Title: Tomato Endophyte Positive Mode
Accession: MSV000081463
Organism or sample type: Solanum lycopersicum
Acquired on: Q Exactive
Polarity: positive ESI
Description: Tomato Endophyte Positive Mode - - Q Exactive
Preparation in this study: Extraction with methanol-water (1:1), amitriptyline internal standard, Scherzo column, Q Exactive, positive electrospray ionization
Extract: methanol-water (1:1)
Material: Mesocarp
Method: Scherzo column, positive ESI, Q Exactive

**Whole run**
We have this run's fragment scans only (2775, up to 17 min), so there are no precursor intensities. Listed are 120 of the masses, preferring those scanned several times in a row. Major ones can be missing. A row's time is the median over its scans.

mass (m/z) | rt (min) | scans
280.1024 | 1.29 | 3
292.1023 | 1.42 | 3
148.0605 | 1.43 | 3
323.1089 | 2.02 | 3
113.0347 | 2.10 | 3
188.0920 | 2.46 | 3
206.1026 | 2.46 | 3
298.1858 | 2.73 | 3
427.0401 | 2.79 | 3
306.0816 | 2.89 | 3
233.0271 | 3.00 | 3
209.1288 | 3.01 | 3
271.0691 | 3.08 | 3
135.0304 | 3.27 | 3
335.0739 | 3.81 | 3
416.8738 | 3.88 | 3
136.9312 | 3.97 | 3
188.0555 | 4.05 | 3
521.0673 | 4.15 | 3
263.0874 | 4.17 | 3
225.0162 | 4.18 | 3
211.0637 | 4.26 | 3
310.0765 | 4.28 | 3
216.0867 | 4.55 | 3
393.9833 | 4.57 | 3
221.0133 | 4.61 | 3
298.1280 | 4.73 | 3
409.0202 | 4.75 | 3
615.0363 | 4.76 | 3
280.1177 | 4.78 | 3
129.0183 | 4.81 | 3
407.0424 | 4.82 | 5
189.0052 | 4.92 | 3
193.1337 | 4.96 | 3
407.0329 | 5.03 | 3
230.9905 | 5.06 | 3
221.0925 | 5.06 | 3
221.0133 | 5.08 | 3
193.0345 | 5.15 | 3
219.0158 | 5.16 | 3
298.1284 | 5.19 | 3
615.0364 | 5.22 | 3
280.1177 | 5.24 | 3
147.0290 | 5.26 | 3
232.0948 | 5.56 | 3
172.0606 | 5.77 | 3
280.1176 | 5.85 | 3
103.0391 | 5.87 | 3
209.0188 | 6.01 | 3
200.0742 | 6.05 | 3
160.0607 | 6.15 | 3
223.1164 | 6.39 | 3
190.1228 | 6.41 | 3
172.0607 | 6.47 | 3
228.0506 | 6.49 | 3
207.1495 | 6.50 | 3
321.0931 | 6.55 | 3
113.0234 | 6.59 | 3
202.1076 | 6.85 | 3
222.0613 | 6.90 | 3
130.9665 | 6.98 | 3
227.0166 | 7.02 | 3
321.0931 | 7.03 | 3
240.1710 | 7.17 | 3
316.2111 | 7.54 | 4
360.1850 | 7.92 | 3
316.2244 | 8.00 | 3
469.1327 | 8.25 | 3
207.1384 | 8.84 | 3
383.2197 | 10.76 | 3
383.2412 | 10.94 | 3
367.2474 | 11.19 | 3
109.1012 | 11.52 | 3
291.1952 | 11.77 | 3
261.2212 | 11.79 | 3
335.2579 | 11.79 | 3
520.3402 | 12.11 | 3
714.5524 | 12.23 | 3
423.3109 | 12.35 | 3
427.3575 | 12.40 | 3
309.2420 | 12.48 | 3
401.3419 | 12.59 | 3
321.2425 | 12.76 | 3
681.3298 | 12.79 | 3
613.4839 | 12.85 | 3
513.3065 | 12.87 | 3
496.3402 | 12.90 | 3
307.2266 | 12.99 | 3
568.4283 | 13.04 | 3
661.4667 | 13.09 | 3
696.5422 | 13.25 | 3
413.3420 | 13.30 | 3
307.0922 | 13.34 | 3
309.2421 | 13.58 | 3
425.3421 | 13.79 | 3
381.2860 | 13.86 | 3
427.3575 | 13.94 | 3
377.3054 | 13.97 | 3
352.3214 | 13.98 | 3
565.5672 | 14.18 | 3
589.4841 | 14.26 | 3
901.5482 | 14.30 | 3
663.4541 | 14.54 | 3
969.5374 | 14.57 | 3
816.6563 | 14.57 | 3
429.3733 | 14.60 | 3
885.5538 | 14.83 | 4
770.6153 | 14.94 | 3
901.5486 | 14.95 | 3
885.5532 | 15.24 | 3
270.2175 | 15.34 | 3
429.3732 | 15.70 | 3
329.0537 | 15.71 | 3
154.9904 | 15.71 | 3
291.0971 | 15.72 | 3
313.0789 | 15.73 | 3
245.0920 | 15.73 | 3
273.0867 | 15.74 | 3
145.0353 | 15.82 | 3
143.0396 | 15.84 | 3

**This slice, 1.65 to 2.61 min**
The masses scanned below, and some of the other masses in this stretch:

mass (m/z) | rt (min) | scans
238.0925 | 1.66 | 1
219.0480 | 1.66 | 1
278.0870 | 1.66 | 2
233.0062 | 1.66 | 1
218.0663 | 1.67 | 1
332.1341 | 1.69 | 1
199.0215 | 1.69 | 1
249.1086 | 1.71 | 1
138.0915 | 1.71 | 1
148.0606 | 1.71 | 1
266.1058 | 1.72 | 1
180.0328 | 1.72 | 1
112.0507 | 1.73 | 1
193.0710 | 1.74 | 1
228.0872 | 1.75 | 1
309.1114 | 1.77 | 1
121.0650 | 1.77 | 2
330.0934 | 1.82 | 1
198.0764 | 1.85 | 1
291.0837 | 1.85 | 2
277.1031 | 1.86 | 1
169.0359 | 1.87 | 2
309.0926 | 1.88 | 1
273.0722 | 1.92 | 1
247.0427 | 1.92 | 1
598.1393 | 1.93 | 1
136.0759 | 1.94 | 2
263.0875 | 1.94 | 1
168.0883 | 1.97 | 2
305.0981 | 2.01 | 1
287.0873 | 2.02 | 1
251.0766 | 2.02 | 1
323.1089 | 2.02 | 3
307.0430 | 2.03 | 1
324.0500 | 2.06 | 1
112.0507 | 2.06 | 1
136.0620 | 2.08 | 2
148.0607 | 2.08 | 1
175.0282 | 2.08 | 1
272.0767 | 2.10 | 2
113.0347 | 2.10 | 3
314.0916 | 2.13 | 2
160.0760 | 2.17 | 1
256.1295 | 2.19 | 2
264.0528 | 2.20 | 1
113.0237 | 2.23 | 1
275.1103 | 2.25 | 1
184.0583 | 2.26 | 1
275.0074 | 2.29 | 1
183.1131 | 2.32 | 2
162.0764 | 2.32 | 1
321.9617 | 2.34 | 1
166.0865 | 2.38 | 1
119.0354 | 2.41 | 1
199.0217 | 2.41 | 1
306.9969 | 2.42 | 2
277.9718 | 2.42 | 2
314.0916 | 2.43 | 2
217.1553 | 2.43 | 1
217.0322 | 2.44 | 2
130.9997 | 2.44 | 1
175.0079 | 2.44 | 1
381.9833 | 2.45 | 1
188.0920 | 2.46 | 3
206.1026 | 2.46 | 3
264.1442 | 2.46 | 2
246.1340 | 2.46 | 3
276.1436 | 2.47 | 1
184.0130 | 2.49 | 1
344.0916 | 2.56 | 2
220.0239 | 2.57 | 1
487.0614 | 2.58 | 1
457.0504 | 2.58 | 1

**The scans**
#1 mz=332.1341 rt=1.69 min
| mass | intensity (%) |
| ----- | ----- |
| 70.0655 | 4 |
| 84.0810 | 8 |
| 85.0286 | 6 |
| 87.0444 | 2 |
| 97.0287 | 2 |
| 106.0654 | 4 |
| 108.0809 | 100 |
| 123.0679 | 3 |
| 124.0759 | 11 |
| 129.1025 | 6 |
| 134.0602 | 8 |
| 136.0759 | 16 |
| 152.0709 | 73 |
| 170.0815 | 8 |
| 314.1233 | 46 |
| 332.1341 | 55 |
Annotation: [M+H]+ of C14H21NO8; a weak lead is Pyridoxine + O-Hex, Cc1ncc(COC2OC(CO)C(O)C(O)C2O)c(CO)c1O or something close to it. (p = 0.68).
Peak formulas, by exact mass:
- 84.0810 C5H10N+
- 85.0286 C4H5O2+
- 108.0809 C7H10N+
- 124.0759 C7H10NO+
- 134.0602 C8H8NO+
- 136.0759 C8H10NO+
- 152.0709 C8H10NO2+
- 170.0815 C8H12NO3+
- 314.1233 C14H20NO7+ (H2O lost)
- 332.1341 C14H22NO8+ (precursor)
Chance of each structure for C14H21NO8 [M+H]+:
- Pyridoxine + O-Hex, Cc1ncc(COC2OC(CO)C(O)C(O)C2O)c(CO)c1O, p=0.24
- Cc1ncc(COCC2OC(O)C(O)C(O)C2O)c(CO)c1O, p=0.06
- Cc1ncc(COC2(CO)OC(CO)C(O)C2O)c(CO)c1O, p=0.04
- not listed, p=0.66

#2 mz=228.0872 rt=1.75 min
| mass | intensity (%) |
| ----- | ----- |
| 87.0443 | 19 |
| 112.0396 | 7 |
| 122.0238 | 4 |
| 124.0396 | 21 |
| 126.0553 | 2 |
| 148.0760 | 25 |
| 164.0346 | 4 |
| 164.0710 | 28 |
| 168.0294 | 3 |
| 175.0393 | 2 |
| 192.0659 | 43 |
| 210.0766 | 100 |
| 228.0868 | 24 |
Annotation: Ion formula probably C10H14NO5+. A better scan would help confirm this. (p = 0.81).
Peak formulas, by exact mass:
- 87.0443 C4H7O2+
- 112.0396 C5H6NO2+
- 124.0396 C6H6NO2+
- 148.0760 C9H10NO+ (CH4O4 lost)
- 164.0710 C9H10NO2+ (CH2O2 + H2O lost)
- 192.0659 C10H10NO3+ (2 H2O lost)
- 210.0766 C10H12NO4+ (H2O lost)
- 228.0868 C10H14NO5+ (precursor)

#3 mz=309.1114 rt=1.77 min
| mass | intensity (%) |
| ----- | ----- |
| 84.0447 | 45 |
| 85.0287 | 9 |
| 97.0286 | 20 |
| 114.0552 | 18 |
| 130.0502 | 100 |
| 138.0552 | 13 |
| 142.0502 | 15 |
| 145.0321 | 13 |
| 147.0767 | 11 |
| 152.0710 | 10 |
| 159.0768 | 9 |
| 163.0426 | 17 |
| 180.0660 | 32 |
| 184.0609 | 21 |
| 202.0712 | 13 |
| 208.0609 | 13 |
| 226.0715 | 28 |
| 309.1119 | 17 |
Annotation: Ion formula probably C11H21N2O6S+. (p = 0.62).
Peak formulas, by exact mass:
- 84.0447 C4H6NO+
- 85.0287 C4H5O2+
- 97.0286 C5H5O2+
- 114.0552 C5H8NO2+
- 130.0502 C5H8NO3+
- 138.0552 C7H8NO2+
- 142.0502 C6H8NO3+
- 145.0321 C6H9O2S+
- 147.0767 C5H11N2O3+
- 152.0710 C8H10NO2+
- 159.0768 C6H11N2O3+
- 163.0426 C6H11O3S+
- 180.0660 C9H10NO3+
- 184.0609 C8H10NO4+
- 202.0712 C8H12NO5+
- 208.0609 C10H10NO4+
- 226.0715 C10H12NO5+
- 309.1119 C11H21N2O6S+ (precursor)
Chance of each structure for C11H20N2O6S [M+H]+:
- CSCC(O)C(O)C(=O)CNC(CCC(N)=O)C(=O)O (in silico), p=0.12
- not listed, p=0.88

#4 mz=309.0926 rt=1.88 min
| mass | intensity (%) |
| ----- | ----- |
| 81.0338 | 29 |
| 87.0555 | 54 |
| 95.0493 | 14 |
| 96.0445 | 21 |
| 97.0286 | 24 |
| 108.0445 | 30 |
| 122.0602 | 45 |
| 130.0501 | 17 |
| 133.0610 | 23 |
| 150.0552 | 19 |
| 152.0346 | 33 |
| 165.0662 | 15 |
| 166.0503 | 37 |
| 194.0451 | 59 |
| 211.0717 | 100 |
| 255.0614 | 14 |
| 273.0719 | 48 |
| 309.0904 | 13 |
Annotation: C10H17N2O9+; most likely C10H16N2O9 as [M+H]+. No structure assigned. (p = 0.72).
Peak formulas, by exact mass:
- 81.0338 C5H5O+
- 87.0555 C3H7N2O+
- 95.0493 C6H7O+
- 96.0445 C5H6NO+
- 97.0286 C5H5O2+
- 108.0445 C6H6NO+
- 122.0602 C7H8NO+
- 130.0501 C5H8NO3+
- 133.0610 C4H9N2O3+
- 150.0552 C8H8NO2+
- 152.0346 C7H6NO3+
- 165.0662 C8H9N2O2+
- 166.0503 C8H8NO3+
- 194.0451 C9H8NO4+
- 211.0717 C9H11N2O4+
- 255.0614 C10H11N2O6+ (3 H2O lost)
- 273.0719 C10H13N2O7+ (2 H2O lost)
- 309.0904 C10H17N2O9+ (precursor)
Chance of each structure for C10H16N2O9 [M+H]+:
- NC(=O)CC(NC(=O)C1OC(O)C(O)C(O)C1O)C(=O)O (in silico), p=0.15
- not listed, p=0.85

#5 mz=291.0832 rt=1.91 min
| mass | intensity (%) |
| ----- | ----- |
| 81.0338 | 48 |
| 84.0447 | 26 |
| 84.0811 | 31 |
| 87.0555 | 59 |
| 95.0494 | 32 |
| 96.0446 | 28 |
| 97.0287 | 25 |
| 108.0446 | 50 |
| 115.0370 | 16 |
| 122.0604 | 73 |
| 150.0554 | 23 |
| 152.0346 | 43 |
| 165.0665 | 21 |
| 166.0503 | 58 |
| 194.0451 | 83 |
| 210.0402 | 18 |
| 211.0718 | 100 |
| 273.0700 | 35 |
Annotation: Probably not a sample metabolite as such: calcium adduct ion, CaC4H19N4O8+. (p = 0.52)

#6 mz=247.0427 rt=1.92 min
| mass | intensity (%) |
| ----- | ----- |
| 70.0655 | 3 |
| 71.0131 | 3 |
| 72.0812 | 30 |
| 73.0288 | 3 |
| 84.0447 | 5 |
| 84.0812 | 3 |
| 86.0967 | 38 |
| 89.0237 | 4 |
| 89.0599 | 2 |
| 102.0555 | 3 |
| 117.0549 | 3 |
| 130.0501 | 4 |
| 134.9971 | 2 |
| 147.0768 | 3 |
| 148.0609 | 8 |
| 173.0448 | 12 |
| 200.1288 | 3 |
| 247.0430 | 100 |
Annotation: Small ions: 117.0549 C5H9O3+, 89.0599 C4H9O2+, 89.0237 C3H5O3+, 84.0447 C4H6NO+, 73.0288 C3H5O2+, 71.0131 C3H3O2+. No confident formula. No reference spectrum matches.

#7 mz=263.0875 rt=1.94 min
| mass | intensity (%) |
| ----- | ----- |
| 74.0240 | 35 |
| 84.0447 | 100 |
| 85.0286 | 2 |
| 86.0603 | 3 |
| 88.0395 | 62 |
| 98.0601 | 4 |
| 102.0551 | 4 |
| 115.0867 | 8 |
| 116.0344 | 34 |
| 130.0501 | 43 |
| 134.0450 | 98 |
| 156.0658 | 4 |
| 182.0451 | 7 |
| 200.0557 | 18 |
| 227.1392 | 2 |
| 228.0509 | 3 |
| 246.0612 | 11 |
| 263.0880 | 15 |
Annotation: [M+H]+ of C9H14N2O7; best candidate, uncertain: Glutamylaspartate, NC(CCC(=O)NC(CC(=O)O)C(=O)O)C(=O)O. (p = 0.67).
Peak formulas, by exact mass:
- 74.0240 C2H4NO2+
- 84.0447 C4H6NO+
- 88.0395 C3H6NO2+
- 102.0551 C4H8NO2+
- 115.0867 C5H11N2O+
- 116.0344 C4H6NO3+
- 130.0501 C5H8NO3+
- 134.0450 C4H8NO4+
- 182.0451 C8H8NO4+
- 200.0557 C8H10NO5+ (CH5NO2 lost)
- 246.0612 C9H12NO7+ (NH3 lost)
- 263.0880 C9H15N2O7+ (precursor)
Chance of each structure for C9H14N2O7 [M+H]+:
- Glutamylaspartate, NC(CCC(=O)NC(CC(=O)O)C(=O)O)C(=O)O, p=0.67
- not listed, p=0.33

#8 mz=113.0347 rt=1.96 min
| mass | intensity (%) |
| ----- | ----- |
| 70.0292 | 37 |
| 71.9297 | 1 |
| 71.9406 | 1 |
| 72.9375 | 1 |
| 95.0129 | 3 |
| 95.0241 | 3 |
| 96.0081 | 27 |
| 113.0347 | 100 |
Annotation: Likely Uracil, O=c1cc[nH]c(=O)[nH]1 (C4H4N2O2, [M+H]+). (p = 0.79).
Peak formulas, by exact mass:
- 70.0292 C3H4NO+ (HNCO lost)
- 95.0241 C4H3N2O+ (H2O lost)
- 96.0081 C4H2NO2+ (NH3 lost)
- 113.0347 C4H5N2O2+ (precursor)
Chance of each structure for C4H4N2O2 [M+H]+:
- Uracil, O=c1cc[nH]c(=O)[nH]1, p=0.79
- not listed, p=0.21

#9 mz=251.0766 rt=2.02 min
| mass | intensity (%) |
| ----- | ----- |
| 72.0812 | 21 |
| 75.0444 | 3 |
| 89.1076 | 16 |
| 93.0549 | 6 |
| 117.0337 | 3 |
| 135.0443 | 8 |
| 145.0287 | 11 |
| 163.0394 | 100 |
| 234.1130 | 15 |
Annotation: Ion formula probably C9H15O8+. A better scan would help confirm this.

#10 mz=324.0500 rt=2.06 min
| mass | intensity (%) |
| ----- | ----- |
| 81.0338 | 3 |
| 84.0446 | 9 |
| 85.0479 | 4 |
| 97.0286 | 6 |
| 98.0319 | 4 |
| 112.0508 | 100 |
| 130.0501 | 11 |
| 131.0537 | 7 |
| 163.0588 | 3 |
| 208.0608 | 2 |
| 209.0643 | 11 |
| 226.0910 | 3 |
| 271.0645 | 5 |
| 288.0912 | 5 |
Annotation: C9H14N3O8S+; most likely C9H13N3O8S as [M+H]+. No structure assigned. (p = 0.71).
Peak formulas, by exact mass:
- 84.0446 C4H6NO+
- 97.0286 C5H5O2+
- 112.0508 C4H6N3O+
- 130.0501 C5H8NO3+
- 131.0537 C6H11OS+
Chance of each structure for C9H13N3O8S [M+H]+:
- Nc1ccn(C2OC(COS(=O)(=O)O)C(O)C2O)c(=O)n1, p=0.39
- not listed, p=0.61

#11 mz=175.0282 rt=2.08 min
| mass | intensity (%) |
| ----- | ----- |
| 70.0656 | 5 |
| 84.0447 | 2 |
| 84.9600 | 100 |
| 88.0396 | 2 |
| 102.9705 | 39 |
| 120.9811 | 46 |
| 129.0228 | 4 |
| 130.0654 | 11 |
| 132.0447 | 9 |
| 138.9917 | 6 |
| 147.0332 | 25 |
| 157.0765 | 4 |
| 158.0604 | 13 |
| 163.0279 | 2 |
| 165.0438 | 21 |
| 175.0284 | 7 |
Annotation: Probably not a sample metabolite as such: calcium adduct ion, CaC5H11O4+. (p = 0.74)

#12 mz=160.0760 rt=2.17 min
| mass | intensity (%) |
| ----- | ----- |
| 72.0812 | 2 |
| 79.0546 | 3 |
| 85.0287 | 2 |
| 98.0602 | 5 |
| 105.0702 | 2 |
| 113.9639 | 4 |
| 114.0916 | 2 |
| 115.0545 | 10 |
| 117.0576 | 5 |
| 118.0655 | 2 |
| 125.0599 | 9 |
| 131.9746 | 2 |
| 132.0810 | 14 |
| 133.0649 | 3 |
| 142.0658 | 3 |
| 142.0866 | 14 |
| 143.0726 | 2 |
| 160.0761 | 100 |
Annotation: C10H10NO+; most likely C10H9NO as [M+H]+. No structure assigned. (p = 0.71).
Peak formulas, by exact mass:
- 79.0546 C6H7+ (C4H3NO lost)
- 105.0702 C8H9+ (C2HNO lost)
- 115.0545 C9H7+ (CH3NO lost)
- 117.0576 C8H7N+•
- 118.0655 C8H8N+ (C2H2O lost)
- 132.0810 C9H10N+ (CO lost)
- 133.0649 C9H9O+ (HCN lost)
- 142.0658 C10H8N+ (H2O lost)
- 143.0726 C10H9N+•
- 160.0761 C10H10NO+ (precursor)

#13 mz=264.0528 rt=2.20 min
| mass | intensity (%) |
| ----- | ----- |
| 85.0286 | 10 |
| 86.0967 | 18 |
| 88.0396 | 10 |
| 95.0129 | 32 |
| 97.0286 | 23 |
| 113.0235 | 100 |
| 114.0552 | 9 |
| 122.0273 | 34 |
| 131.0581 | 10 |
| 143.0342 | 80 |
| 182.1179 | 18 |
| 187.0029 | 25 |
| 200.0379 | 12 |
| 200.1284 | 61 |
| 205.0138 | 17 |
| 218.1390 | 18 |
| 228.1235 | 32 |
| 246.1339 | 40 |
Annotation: Ion formula probably C9H14NO6S+. (p = 0.72).
Peak formulas, by exact mass:
- 85.0286 C4H5O2+
- 86.0967 C5H12N+
- 88.0396 C3H6NO2+
- 95.0129 C5H3O2+
- 97.0286 C5H5O2+
- 113.0235 C5H5O3+
- 114.0552 C5H8NO2+
- 122.0273 C3H8NO2S+
- 143.0342 C6H7O4+
- 200.0379 C8H10NO3S+ (CH2O2 + H2O lost)

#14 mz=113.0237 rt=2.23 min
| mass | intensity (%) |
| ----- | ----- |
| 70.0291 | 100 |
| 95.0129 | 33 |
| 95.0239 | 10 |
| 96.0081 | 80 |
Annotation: Ion formula probably C5H5O3+.

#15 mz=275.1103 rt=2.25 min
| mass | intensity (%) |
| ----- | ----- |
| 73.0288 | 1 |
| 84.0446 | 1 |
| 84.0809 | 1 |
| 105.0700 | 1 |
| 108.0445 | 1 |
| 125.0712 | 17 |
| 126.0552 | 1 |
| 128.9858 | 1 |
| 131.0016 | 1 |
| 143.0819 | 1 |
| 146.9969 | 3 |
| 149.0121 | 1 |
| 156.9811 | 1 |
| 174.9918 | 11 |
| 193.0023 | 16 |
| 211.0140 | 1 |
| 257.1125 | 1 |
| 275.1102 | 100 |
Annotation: The ion is C10H20NaO7+. A better scan would help confirm this.

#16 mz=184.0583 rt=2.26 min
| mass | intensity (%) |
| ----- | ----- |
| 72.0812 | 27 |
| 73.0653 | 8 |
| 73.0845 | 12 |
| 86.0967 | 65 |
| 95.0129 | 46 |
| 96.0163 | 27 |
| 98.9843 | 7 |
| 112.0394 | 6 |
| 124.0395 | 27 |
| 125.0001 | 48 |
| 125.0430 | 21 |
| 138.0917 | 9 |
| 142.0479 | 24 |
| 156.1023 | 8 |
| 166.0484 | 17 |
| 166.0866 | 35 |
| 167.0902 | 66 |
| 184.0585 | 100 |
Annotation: C6H11NNaO4+; most likely C6H11NO4 as [M+Na]+. No structure assigned.

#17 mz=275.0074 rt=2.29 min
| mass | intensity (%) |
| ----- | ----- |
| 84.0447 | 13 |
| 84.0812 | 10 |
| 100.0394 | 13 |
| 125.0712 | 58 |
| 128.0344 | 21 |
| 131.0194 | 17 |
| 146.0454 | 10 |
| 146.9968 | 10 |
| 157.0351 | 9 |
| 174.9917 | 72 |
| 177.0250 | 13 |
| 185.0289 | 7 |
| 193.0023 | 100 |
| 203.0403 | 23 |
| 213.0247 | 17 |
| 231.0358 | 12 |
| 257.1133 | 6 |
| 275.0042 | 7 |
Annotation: Reads as metal adduct ion. A better scan would help confirm this. (p = 0.87)

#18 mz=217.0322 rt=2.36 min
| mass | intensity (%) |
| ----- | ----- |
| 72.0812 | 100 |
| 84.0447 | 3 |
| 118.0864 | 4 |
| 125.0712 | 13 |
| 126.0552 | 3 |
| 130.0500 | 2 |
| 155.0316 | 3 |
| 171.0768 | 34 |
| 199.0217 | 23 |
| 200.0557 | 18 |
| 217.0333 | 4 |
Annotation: C6H10NaO7+; most likely C6H10O7 as [M+Na]+. No structure assigned. Some main peaks are unassigned, so the spectrum may be mixed.

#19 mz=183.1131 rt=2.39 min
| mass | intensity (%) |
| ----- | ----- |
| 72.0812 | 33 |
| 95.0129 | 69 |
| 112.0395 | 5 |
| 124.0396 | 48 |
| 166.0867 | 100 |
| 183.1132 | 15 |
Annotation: Likely N-(4-aminobutyl)furan-2-carboxamide, NCCCCNC(=O)c1ccco1 (C9H14N2O2, [M+H]+). (p = 0.75). Likely class: Furans.
Peak formulas, by exact mass:
- 72.0812 C4H10N+
- 95.0129 C5H3O2+ (C4H12N2 lost)
- 112.0395 C5H6NO2+ (C4H9N lost)
- 124.0396 C6H6NO2+ (C3H9N lost)
- 166.0867 C9H12NO2+ (NH3 lost)
- 183.1132 C9H15N2O2+ (precursor)
Chance of each structure for C9H14N2O2 [M+H]+:
- N-(4-aminobutyl)furan-2-carboxamide, NCCCCNC(=O)c1ccco1, p=0.75
- not listed, p=0.25

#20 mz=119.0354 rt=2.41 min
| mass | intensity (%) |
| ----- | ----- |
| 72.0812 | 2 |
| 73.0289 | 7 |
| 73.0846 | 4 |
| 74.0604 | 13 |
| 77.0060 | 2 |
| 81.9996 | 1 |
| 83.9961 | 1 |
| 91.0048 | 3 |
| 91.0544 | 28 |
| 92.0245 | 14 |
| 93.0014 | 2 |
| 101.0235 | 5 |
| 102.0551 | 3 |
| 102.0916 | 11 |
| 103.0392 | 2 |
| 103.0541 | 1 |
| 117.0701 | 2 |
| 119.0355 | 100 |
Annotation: The ion is C5H3N4+. A better scan would help confirm this.

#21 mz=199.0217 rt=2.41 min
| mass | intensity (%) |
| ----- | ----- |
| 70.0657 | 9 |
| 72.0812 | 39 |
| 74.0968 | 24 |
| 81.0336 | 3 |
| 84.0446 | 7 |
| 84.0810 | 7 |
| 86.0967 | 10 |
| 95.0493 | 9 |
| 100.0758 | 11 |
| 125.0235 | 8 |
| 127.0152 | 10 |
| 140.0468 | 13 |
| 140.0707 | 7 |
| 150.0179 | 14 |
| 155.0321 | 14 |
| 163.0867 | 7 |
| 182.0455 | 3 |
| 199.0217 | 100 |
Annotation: Neutral losses: CO2 to 155.0321. No confident formula. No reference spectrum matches.

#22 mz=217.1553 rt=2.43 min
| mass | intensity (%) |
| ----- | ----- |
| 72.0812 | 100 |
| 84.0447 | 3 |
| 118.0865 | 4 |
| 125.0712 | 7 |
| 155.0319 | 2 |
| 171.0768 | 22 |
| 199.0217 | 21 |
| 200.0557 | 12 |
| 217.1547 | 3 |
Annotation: C10H21N2O3+; most likely C10H20N2O3 as [M+H]+. No structure assigned. (p = 0.90).
Peak formulas, by exact mass:
- 72.0812 C4H10N+
- 217.1547 C10H21N2O3+ (precursor)

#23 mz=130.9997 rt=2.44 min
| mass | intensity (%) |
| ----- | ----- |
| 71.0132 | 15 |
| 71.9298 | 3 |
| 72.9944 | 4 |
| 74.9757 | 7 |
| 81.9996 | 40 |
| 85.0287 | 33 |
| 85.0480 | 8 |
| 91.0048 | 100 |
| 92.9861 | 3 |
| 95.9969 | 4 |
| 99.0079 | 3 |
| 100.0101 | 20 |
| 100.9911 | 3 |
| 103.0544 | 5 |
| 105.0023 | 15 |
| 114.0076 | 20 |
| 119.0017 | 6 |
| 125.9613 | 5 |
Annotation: Small ions: 71.0132 C3H3O2+. No confident formula. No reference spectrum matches.

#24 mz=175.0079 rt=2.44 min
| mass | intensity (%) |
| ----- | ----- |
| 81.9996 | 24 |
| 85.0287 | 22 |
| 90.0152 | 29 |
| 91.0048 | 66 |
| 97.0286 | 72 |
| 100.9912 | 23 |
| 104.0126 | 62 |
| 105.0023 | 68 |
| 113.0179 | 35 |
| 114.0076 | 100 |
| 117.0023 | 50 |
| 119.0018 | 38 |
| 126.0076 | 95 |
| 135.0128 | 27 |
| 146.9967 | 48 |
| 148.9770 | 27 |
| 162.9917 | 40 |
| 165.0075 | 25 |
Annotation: Small ions: 97.0286 C5H5O2+, 85.0287 C4H5O2+. No confident formula. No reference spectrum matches.

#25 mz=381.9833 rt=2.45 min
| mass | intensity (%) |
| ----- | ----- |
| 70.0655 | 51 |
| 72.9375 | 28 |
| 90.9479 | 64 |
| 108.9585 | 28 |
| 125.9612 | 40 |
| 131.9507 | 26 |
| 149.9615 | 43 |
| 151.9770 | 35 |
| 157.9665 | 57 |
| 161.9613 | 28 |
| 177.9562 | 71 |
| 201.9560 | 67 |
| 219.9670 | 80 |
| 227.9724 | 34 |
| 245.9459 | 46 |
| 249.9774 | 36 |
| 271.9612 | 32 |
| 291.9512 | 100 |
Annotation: Reads as inorganic or metal-containing ion. (p = 0.80)

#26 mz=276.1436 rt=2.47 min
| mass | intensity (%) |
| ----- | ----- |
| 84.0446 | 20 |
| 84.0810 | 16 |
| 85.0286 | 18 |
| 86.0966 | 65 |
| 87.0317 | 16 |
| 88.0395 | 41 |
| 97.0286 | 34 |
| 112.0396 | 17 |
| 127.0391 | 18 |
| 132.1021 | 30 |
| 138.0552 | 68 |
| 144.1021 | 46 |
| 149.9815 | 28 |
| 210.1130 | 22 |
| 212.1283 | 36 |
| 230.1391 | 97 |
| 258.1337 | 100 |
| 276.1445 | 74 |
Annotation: Ion formula probably C12H22NO6+. (p = 0.74).
Peak formulas, by exact mass:
- 84.0446 C4H6NO+
- 84.0810 C5H10N+
- 85.0286 C4H5O2+
- 86.0966 C5H12N+
- 88.0395 C3H6NO2+
- 97.0286 C5H5O2+
- 112.0396 C5H6NO2+
- 127.0391 C6H7O3+
- 132.1021 C6H14NO2+
- 138.0552 C7H8NO2+
- 144.1021 C7H14NO2+
- 210.1130 C11H16NO3+
- 212.1283 C11H18NO3+ (CH2O2 + H2O lost)
- 230.1391 C11H20NO4+ (CH2O2 lost)
- 258.1337 C12H20NO5+ (H2O lost)
- 276.1445 C12H22NO6+ (precursor)
Chance of each structure for C12H23NO7 [M+H-H2O]+:
- CC(C)CC(NCC(=O)C(O)C(O)C(O)CO)C(=O)O, p=0.14
- not listed, p=0.86

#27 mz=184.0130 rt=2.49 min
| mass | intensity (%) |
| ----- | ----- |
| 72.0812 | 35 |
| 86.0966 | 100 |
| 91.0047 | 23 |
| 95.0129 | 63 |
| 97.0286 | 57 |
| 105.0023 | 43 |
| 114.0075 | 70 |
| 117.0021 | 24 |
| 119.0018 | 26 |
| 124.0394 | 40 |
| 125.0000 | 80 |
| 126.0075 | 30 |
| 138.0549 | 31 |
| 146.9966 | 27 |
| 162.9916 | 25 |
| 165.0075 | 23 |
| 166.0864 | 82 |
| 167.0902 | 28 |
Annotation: No confident formula. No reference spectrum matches.

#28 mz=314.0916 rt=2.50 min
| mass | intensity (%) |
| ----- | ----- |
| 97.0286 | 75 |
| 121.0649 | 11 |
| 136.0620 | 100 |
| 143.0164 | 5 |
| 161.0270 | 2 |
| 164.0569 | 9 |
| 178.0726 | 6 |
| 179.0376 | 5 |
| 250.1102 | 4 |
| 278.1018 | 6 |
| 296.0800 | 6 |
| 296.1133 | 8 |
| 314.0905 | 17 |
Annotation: Likely 5'-Deoxy-5'-(methylsulfinyl)adenosine, C[S+]([O-])CC1OC(n2cnc3c(N)ncnc32)C(O)C1O (C11H15N5O4S, [M+H]+). (p = 0.71).
Peak formulas, by exact mass:
- 97.0286 C5H5O2+
- 121.0649 C8H9O+
- 136.0620 C5H6N5+ protonated adenine
- 143.0164 C6H7O2S+
- 164.0569 C6H6N5O+
- 178.0726 C7H8N5O+
- 179.0376 C6H11O4S+
- 314.0905 C11H16N5O4S+ (precursor)
Chance of each structure for C11H15N5O4S [M+H]+:
- 5'-Deoxy-5'-(methylsulfinyl)adenosine, C[S+]([O-])CC1OC(n2cnc3c(N)ncnc32)C(O)C1O, p=0.71
- not listed, p=0.29

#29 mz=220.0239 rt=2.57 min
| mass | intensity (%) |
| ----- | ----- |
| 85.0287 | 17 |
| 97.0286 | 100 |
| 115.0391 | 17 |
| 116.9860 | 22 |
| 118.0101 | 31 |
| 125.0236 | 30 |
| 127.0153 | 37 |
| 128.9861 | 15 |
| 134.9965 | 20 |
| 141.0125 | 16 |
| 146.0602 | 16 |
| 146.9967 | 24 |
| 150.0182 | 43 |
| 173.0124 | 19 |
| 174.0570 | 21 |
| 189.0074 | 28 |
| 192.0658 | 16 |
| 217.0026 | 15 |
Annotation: Small ions: 125.0236 C6H5O3+. No confident formula. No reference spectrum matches.

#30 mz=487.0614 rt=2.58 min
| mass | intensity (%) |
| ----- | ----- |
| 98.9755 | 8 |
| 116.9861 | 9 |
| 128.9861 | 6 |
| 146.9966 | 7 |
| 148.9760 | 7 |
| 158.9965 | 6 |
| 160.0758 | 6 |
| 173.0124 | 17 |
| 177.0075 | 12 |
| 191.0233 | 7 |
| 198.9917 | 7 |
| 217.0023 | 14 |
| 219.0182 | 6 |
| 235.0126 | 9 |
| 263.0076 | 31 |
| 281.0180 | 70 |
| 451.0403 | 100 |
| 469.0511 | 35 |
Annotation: Reads as metal adduct ion. (p = 0.52)

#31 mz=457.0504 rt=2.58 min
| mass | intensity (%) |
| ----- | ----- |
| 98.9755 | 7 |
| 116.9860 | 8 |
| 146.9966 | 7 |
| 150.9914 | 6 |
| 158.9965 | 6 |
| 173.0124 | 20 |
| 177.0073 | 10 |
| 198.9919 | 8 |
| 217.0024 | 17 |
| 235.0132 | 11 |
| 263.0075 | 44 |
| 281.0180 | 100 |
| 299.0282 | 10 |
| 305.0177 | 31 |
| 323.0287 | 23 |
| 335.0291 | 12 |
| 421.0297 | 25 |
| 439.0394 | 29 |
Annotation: Neutral losses: H2O to 439.0394, 2 H2O to 421.0297, C6H8O6 to 281.0180. Tentative formulas, best first: C11H23O15P2+ 0.58; C16H19NaO12P+ 0.17; C12H17N4O13S+ 0.09. If right, neutral C11H22O15P2, [M+H]+. If C11H23O15P2+: fragments: 439.0394 C11H21O14P2+, 421.0297 C11H19O13P2+, 335.0291 C8H17O10P2+, 323.0287 C7H17O10P2+, 305.0177 C7H15O9P2+, 299.0282 C5H17O10P2+, 281.0180 C5H15O9P2+, 263.0075 C5H13O8P2+, 235.0132 C4H13O7P2+, 217.0024 C4H11O6P2+, 198.9919 C4H9O5P2+, 177.0073 C2H11O5P2+, 173.0124 C3H11O4P2+, 158.9965 C2H9O4P2+, 146.9966 CH9O4P2+, 116.9860 H7O3P2+. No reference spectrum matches.

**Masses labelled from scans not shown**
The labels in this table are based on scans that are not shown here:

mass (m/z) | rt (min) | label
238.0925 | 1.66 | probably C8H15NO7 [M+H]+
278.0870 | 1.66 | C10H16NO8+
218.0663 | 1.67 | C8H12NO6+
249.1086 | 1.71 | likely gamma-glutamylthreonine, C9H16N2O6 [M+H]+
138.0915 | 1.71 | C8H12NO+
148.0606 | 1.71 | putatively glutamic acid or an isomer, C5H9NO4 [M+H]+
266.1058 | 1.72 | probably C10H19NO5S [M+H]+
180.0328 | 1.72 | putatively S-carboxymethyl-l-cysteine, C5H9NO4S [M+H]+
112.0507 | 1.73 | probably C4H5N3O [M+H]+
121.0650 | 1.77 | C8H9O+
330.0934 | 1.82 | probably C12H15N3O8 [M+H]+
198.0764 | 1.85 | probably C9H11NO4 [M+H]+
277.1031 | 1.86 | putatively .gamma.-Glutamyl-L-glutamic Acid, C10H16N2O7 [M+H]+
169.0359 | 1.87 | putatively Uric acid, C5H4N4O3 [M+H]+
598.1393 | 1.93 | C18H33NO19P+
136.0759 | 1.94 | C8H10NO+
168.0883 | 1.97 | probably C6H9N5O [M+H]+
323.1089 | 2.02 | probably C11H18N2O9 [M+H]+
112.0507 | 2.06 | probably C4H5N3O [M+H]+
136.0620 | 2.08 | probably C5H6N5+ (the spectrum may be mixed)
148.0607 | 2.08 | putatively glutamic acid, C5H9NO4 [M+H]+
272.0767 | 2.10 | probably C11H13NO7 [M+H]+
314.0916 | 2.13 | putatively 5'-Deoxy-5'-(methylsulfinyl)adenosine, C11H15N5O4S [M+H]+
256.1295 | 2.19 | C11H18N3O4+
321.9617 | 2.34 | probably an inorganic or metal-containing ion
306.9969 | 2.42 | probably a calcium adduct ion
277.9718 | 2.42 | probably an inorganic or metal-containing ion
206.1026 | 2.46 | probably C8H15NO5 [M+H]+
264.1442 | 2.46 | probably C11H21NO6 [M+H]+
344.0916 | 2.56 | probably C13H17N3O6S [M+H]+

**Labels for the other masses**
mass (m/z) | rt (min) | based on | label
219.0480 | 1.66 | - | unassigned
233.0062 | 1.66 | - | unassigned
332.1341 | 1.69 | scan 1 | tentatively Pyridoxine + O-Hex or an isomer, C14H21NO8 [M+H]+
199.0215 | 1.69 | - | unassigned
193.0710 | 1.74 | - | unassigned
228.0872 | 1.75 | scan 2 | tentatively C10H14NO5+
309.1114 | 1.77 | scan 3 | tentatively C11H21N2O6S+
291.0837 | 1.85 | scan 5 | probably a calcium adduct ion
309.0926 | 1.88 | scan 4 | probably C10H16N2O9 [M+H]+
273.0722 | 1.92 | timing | probably [M+H-2H2O]+ of the molecule that gives 309.0926 (C10H16N2O9)
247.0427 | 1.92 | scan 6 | unassigned
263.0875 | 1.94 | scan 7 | tentatively Glutamylaspartate, C9H14N2O7 [M+H]+
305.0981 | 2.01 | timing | probably [M+H-H2O]+ of the molecule that gives 323.1089 (C11H18N2O9)
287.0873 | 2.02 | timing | probably [M+H-2H2O]+ of the molecule that gives 323.1089 (C11H18N2O9)
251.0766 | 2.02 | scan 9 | tentatively C9H15O8+
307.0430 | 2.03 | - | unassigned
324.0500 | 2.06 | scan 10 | probably C9H13N3O8S [M+H]+
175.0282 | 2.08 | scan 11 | probably a calcium adduct ion
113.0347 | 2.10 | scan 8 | likely Uracil, C4H4N2O2 [M+H]+
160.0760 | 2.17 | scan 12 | probably C10H9NO [M+H]+
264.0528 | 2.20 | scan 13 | tentatively C9H14NO6S+
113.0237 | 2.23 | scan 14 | tentatively C5H5O3+
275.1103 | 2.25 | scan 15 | probably C10H20NaO7+
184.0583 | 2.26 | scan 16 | probably C6H11NO4 [M+Na]+
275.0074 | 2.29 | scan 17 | probably a metal adduct ion
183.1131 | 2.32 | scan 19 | likely N-(4-aminobutyl)furan-2-carboxamide, C9H14N2O2 [M+H]+
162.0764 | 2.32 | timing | probably [M+H]+ of the molecule that gives 184.0583 (C6H11NO4)
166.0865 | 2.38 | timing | probably [M+H-NH3]+ of the molecule that gives 183.1131 (likely N-(4-aminobutyl)furan-2-carboxamide)
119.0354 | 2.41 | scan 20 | probably C5H3N4+
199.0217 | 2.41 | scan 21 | unassigned
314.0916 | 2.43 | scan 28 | likely 5'-Deoxy-5'-(methylsulfinyl)adenosine, C11H15N5O4S [M+H]+
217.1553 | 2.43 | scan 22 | probably C10H20N2O3 [M+H]+
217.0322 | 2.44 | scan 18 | probably C6H10O7 [M+Na]+ (the spectrum may be mixed)
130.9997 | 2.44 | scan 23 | unassigned
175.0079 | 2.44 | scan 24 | unassigned
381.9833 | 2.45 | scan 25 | probably an inorganic or metal-containing ion
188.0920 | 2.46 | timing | probably [M+H-H2O]+ of the molecule that gives 206.1026 (C8H15NO5)
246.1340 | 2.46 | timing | probably [M+H-H2O]+ of the molecule that gives 264.1442 (C11H21NO6)
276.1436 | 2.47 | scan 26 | tentatively C12H22NO6+
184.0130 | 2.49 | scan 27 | unassigned
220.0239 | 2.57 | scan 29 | unassigned
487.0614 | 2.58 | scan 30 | probably a metal adduct ion
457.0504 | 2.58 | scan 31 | unassigned

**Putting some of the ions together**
- At 1.88 min, 2 masses probably come from one molecule, C10H16N2O9: 309.0926 [M+H]+ and 273.0722 [M+H-2H2O]+.
- At 2.02 min, 3 masses probably come from one molecule, C11H18N2O9: 323.1089 [M+H]+, 305.0981 [M+H-H2O]+ and 287.0873 [M+H-2H2O]+.
- At 2.26 min, 2 masses probably come from one molecule, C6H11NO4: 184.0583 [M+Na]+ and 162.0764 [M+H]+.
- At 2.32 min, 2 masses probably come from one molecule, likely N-(4-aminobutyl)furan-2-carboxamide (C9H14N2O2): 183.1131 [M+H]+ and 166.0865 [M+H-NH3]+.
- At 2.46 min, 2 masses probably come from one molecule, C8H15NO5: 206.1026 [M+H]+ and 188.0920 [M+H-H2O]+.
- At 2.46 min, 2 masses probably come from one molecule, C11H21NO6: 264.1442 [M+H]+ and 246.1340 [M+H-H2O]+.